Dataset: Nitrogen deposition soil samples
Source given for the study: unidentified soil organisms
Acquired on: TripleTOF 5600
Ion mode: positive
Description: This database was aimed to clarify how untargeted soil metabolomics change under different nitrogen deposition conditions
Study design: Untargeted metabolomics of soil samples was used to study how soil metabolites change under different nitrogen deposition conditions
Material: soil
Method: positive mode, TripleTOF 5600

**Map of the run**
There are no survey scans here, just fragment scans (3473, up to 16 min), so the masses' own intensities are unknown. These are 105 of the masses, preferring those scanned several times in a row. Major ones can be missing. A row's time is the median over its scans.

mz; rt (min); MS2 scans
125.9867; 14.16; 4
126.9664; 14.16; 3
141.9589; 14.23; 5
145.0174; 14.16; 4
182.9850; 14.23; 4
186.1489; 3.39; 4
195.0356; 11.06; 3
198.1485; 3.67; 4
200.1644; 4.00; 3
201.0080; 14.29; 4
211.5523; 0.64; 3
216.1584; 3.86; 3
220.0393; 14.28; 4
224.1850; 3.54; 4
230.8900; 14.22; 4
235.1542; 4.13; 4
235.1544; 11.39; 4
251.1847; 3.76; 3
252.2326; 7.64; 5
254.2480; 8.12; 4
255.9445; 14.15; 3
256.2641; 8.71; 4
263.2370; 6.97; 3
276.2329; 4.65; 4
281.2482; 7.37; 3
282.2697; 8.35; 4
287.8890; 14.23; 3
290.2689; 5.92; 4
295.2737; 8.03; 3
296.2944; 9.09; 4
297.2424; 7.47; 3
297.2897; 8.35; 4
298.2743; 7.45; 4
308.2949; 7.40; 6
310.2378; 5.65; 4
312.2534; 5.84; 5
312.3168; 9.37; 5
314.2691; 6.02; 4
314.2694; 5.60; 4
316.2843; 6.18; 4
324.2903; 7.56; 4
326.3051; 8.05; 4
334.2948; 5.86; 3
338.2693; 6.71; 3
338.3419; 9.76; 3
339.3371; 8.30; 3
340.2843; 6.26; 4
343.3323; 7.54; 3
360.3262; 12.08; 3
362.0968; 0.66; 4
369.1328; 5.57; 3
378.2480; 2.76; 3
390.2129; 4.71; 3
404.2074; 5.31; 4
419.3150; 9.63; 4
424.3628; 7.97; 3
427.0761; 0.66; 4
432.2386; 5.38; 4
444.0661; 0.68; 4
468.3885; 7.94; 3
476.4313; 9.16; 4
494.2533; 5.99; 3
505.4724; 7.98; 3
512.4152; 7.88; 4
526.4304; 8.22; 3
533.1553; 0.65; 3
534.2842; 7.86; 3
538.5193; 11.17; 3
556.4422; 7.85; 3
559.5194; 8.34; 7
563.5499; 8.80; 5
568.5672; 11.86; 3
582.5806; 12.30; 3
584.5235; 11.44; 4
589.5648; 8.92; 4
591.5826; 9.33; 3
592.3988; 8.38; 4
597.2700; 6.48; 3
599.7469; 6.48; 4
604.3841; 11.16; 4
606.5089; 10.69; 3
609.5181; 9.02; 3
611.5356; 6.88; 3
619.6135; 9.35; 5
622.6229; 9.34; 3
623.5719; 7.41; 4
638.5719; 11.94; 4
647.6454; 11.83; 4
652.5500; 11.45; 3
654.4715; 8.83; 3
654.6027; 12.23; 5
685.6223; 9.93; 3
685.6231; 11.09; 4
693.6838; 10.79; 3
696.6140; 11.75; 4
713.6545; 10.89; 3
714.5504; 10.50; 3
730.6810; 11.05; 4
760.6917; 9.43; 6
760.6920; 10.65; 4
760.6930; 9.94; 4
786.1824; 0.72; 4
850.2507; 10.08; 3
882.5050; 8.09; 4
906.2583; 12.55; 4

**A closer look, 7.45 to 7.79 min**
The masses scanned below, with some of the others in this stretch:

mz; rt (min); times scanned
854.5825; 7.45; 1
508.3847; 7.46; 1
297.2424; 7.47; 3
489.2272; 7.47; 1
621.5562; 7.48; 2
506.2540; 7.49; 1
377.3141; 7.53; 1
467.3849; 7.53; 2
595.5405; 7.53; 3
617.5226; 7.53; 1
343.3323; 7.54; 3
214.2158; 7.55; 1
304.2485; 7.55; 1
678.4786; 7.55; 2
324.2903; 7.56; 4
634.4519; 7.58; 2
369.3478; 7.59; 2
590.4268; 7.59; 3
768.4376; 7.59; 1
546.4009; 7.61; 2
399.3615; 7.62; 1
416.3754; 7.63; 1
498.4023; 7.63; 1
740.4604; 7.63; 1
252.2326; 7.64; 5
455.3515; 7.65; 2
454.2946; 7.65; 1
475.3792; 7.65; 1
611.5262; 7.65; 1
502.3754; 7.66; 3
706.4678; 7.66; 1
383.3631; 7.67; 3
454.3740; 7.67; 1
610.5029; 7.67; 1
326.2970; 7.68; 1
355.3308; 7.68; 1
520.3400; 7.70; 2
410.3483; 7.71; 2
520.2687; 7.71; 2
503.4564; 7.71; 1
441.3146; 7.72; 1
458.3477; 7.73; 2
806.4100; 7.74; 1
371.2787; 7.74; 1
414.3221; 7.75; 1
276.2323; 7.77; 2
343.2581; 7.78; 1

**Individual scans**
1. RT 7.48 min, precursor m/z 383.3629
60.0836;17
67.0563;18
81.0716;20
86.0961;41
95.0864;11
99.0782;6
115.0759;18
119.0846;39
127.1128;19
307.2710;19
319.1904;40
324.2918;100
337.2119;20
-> Low-mass fragments fit 127.1128 C8H15O+, 115.0759 C6H11O2+, 95.0864 C7H11+, 86.0961 C5H12N+.

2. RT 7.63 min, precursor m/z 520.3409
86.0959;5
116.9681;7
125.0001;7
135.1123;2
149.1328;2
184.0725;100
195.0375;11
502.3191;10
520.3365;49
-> A weak lead: LPC 18:2, C26H50NO7P, [M+H]+.
Peaks:
  86.0959 = C5H12N+
  125.0001 = C2H6O4P+
  184.0725 = C5H15NO4P+
  520.3365 = C26H51NO7P+ precursor

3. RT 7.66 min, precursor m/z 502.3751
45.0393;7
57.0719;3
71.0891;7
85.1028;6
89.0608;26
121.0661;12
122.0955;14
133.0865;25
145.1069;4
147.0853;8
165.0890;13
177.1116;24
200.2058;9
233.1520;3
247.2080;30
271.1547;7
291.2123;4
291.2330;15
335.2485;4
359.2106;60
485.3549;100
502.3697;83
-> Low-mass fragments fit 133.0865 C6H13O3+, 89.0608 C4H9O2+.

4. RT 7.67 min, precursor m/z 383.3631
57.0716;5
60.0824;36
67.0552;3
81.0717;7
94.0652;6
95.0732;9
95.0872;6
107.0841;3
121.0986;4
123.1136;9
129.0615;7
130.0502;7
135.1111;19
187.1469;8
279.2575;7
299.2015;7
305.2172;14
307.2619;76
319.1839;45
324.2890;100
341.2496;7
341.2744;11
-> Ion formula probably C23H47N2O2+. Some main peaks are unassigned, so the spectrum may be mixed.

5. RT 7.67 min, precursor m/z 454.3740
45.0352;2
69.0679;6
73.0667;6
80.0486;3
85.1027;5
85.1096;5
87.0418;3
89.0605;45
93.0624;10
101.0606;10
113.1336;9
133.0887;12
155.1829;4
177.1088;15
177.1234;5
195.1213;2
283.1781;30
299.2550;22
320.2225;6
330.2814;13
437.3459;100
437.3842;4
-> [M+NH4]+ of C23H48O7; a weak lead is CCCCCCCCCCCOCCOCCOCCOCCOCCOCCO or something close to it. This scan alone may not settle the call.
Peaks:
  89.0605 = C4H9O2+
  101.0606 = C5H9O2+
  113.1336 = C8H17+
  437.3459 = C23H49O7+ loss of NH3

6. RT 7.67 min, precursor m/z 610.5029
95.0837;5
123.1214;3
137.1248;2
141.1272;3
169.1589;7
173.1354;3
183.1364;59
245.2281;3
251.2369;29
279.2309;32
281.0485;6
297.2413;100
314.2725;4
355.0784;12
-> Ion formula probably C36H68NO6+.
Peaks:
  169.1589 = C11H21O+
  251.2369 = C17H31O+
  279.2309 = C18H31O2+
  297.2413 = C18H33O3+

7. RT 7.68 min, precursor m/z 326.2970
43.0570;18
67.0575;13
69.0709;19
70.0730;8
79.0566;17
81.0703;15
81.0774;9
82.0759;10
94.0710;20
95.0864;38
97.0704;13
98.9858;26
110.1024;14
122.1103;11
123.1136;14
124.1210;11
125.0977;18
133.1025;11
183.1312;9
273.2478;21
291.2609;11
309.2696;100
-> Ion formula probably C20H38NO2+. The selected precursor is its M+2 isotope peak.

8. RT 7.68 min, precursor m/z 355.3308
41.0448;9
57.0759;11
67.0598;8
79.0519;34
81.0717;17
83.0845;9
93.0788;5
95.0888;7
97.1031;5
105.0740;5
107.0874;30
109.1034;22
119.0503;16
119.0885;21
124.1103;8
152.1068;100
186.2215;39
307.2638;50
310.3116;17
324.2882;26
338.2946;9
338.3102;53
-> Precursor loses CH5N to 324.2882. Low-mass fragments fit 83.0845 C6H11+.

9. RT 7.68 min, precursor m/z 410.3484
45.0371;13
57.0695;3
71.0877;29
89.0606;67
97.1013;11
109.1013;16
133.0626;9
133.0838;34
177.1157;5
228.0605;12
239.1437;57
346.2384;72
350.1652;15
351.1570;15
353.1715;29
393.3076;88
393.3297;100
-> Composition C21H48NO6+; not identified further. This scan alone may not settle the call. Some main peaks are unassigned, so the spectrum may be mixed.

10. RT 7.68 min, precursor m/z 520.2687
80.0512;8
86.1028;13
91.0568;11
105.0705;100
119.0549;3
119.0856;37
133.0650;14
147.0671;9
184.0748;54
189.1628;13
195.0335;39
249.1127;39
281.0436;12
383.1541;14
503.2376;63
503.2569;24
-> Low-mass fragments fit 119.0856 C9H11+, 105.0705 C8H9+.

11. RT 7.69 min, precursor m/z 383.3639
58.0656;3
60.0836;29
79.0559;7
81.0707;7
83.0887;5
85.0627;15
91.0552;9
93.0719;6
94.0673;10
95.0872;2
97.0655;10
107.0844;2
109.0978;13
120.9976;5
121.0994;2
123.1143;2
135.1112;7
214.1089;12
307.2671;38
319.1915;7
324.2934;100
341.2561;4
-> Low-mass fragments fit 97.0655 C6H9O+, 91.0552 C7H7+, 81.0707 C6H9+.

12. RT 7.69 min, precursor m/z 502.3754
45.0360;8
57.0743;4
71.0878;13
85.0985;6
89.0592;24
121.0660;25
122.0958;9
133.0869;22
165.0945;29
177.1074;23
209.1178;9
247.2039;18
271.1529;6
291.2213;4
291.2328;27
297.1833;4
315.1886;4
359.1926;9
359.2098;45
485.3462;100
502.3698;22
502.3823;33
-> Ion formula probably C27H52NO7+. This scan alone may not settle the call.

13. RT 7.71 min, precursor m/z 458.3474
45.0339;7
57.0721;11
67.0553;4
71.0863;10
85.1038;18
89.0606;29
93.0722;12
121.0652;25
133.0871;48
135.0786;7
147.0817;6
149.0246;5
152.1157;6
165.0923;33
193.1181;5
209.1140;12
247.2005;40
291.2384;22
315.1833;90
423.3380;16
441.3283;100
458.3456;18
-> Composition C25H48NO6+; not identified further. This scan alone may not settle the call.

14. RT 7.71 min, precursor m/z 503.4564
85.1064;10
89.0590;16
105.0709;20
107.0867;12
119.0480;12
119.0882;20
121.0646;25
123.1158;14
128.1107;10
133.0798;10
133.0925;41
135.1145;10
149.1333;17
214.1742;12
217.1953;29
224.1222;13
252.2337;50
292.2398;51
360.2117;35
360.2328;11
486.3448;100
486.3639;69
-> Ion formula probably C32H59N2O2+. Another ion of the same compound would help confirm this.

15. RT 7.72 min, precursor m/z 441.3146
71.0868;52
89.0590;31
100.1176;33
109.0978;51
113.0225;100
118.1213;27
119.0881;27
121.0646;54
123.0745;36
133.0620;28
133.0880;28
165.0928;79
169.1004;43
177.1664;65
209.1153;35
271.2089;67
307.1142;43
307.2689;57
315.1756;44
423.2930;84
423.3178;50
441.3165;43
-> Low-mass fragments fit 89.0590 C4H9O2+.

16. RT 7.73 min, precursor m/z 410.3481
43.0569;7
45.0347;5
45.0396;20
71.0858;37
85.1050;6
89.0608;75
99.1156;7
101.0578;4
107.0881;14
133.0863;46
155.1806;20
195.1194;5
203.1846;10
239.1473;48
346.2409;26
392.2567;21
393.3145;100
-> Composition C21H48NO6+; not identified further. This scan alone may not settle the call.

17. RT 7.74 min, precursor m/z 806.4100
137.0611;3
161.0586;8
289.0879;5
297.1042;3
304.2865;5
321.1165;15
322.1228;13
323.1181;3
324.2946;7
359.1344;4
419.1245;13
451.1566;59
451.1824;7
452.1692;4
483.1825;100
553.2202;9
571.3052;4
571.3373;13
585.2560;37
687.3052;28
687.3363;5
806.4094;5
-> Ion formula probably C45H60NO12+.
Peaks:
  289.0879 = C19H13O3+
  304.2865 = C17H38NO3+
  321.1165 = C13H21O9+
  322.1228 = C23H16NO+
  451.1824 = C19H31O12+
  483.1825 = C30H27O6+
  571.3052 = C36H43O6+
  571.3373 = C29H49NO10+•
  585.2560 = C31H39NO10+•
  687.3052 = C39H45NO10+•
  806.4094 = C45H60NO12+ precursor

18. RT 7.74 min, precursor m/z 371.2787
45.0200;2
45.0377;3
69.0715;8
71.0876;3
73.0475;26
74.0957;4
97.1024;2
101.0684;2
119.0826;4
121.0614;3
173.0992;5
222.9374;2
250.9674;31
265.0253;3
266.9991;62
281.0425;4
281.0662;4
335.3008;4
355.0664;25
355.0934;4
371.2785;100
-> Likely siloxane background ion.

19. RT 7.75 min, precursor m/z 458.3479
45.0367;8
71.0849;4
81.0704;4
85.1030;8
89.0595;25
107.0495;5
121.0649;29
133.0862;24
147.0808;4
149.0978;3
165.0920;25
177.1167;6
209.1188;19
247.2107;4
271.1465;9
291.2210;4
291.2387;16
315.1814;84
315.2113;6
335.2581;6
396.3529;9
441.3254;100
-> Composition C25H48NO6+; not identified further.
Peaks:
  81.0704 = C6H9+
  107.0495 = C7H7O+
  121.0649 = C8H9O+
  147.0808 = C10H11O+
  165.0920 = C10H13O2+
  209.1188 = C12H17O3+
  315.1814 = C16H27O6+

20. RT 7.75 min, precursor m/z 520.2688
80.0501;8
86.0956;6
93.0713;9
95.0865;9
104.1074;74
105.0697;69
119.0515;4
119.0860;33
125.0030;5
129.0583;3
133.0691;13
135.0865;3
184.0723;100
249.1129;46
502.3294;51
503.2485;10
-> Low-mass fragments fit 119.0860 C9H11+, 105.0697 C8H9+, 104.1074 C5H14NO+, 95.0865 C7H11+, 86.0956 C5H12N+, 80.0501 C5H6N+.

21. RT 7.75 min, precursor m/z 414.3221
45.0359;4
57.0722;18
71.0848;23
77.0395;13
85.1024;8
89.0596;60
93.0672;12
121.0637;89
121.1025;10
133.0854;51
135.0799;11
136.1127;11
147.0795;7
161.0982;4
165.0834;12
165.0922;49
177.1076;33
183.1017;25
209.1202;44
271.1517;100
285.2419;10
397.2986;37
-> Composition C23H44NO5+; not identified further.

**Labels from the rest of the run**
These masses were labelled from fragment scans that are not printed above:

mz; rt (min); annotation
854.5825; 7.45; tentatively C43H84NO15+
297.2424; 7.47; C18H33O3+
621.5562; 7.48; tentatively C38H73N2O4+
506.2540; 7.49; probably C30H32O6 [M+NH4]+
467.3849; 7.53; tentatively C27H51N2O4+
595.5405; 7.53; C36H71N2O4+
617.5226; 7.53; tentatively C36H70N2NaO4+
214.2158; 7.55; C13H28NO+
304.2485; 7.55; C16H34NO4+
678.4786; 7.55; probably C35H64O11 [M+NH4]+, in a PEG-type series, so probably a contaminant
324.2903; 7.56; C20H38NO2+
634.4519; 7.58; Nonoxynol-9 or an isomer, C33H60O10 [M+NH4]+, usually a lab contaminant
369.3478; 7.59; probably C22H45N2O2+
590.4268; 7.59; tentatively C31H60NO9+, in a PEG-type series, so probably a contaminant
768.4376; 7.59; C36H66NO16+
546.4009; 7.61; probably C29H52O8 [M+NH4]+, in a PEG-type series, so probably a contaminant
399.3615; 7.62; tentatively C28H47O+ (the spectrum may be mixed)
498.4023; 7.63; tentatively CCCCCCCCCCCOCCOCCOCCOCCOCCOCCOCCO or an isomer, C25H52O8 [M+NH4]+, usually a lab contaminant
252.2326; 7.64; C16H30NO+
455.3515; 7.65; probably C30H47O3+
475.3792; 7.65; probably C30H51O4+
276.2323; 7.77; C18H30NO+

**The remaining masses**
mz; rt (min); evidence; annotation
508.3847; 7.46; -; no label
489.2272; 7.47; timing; probably [M+H]+ of the molecule that gives 506.2540 (C30H32O6)
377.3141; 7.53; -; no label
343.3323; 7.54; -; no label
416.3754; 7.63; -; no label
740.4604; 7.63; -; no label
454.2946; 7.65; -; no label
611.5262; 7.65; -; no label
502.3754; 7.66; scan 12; tentatively C27H52NO7+, in a PEG-type series, so probably a contaminant
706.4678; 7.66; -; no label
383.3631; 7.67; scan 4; tentatively C23H47N2O2+ (the spectrum may be mixed)
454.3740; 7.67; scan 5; tentatively CCCCCCCCCCCOCCOCCOCCOCCOCCOCCO or an isomer, C23H48O7 [M+NH4]+, usually a lab contaminant
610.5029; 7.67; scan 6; tentatively C36H68NO6+
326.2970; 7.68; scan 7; perhaps an isotope peak of C20H38NO2+
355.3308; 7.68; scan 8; no label
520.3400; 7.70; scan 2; tentatively LPC 18:2, C26H50NO7P [M+H]+
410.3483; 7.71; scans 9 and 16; probably C21H48NO6+ (the spectrum may be mixed)
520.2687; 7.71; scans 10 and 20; no label
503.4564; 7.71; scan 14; tentatively C32H59N2O2+
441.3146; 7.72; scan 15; no label
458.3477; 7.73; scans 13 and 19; probably C25H48NO6+, in a PEG-type series, so probably a contaminant
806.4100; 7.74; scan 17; tentatively C45H60NO12+
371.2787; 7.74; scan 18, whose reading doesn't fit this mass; no label
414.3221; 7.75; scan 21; probably C23H44NO5+, in a PEG-type series, so probably a contaminant
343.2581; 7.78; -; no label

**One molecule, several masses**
- At 7.49 min, 2 masses probably come from one molecule, C30H32O6: 506.2540 [M+NH4]+ and 489.2272 [M+H]+.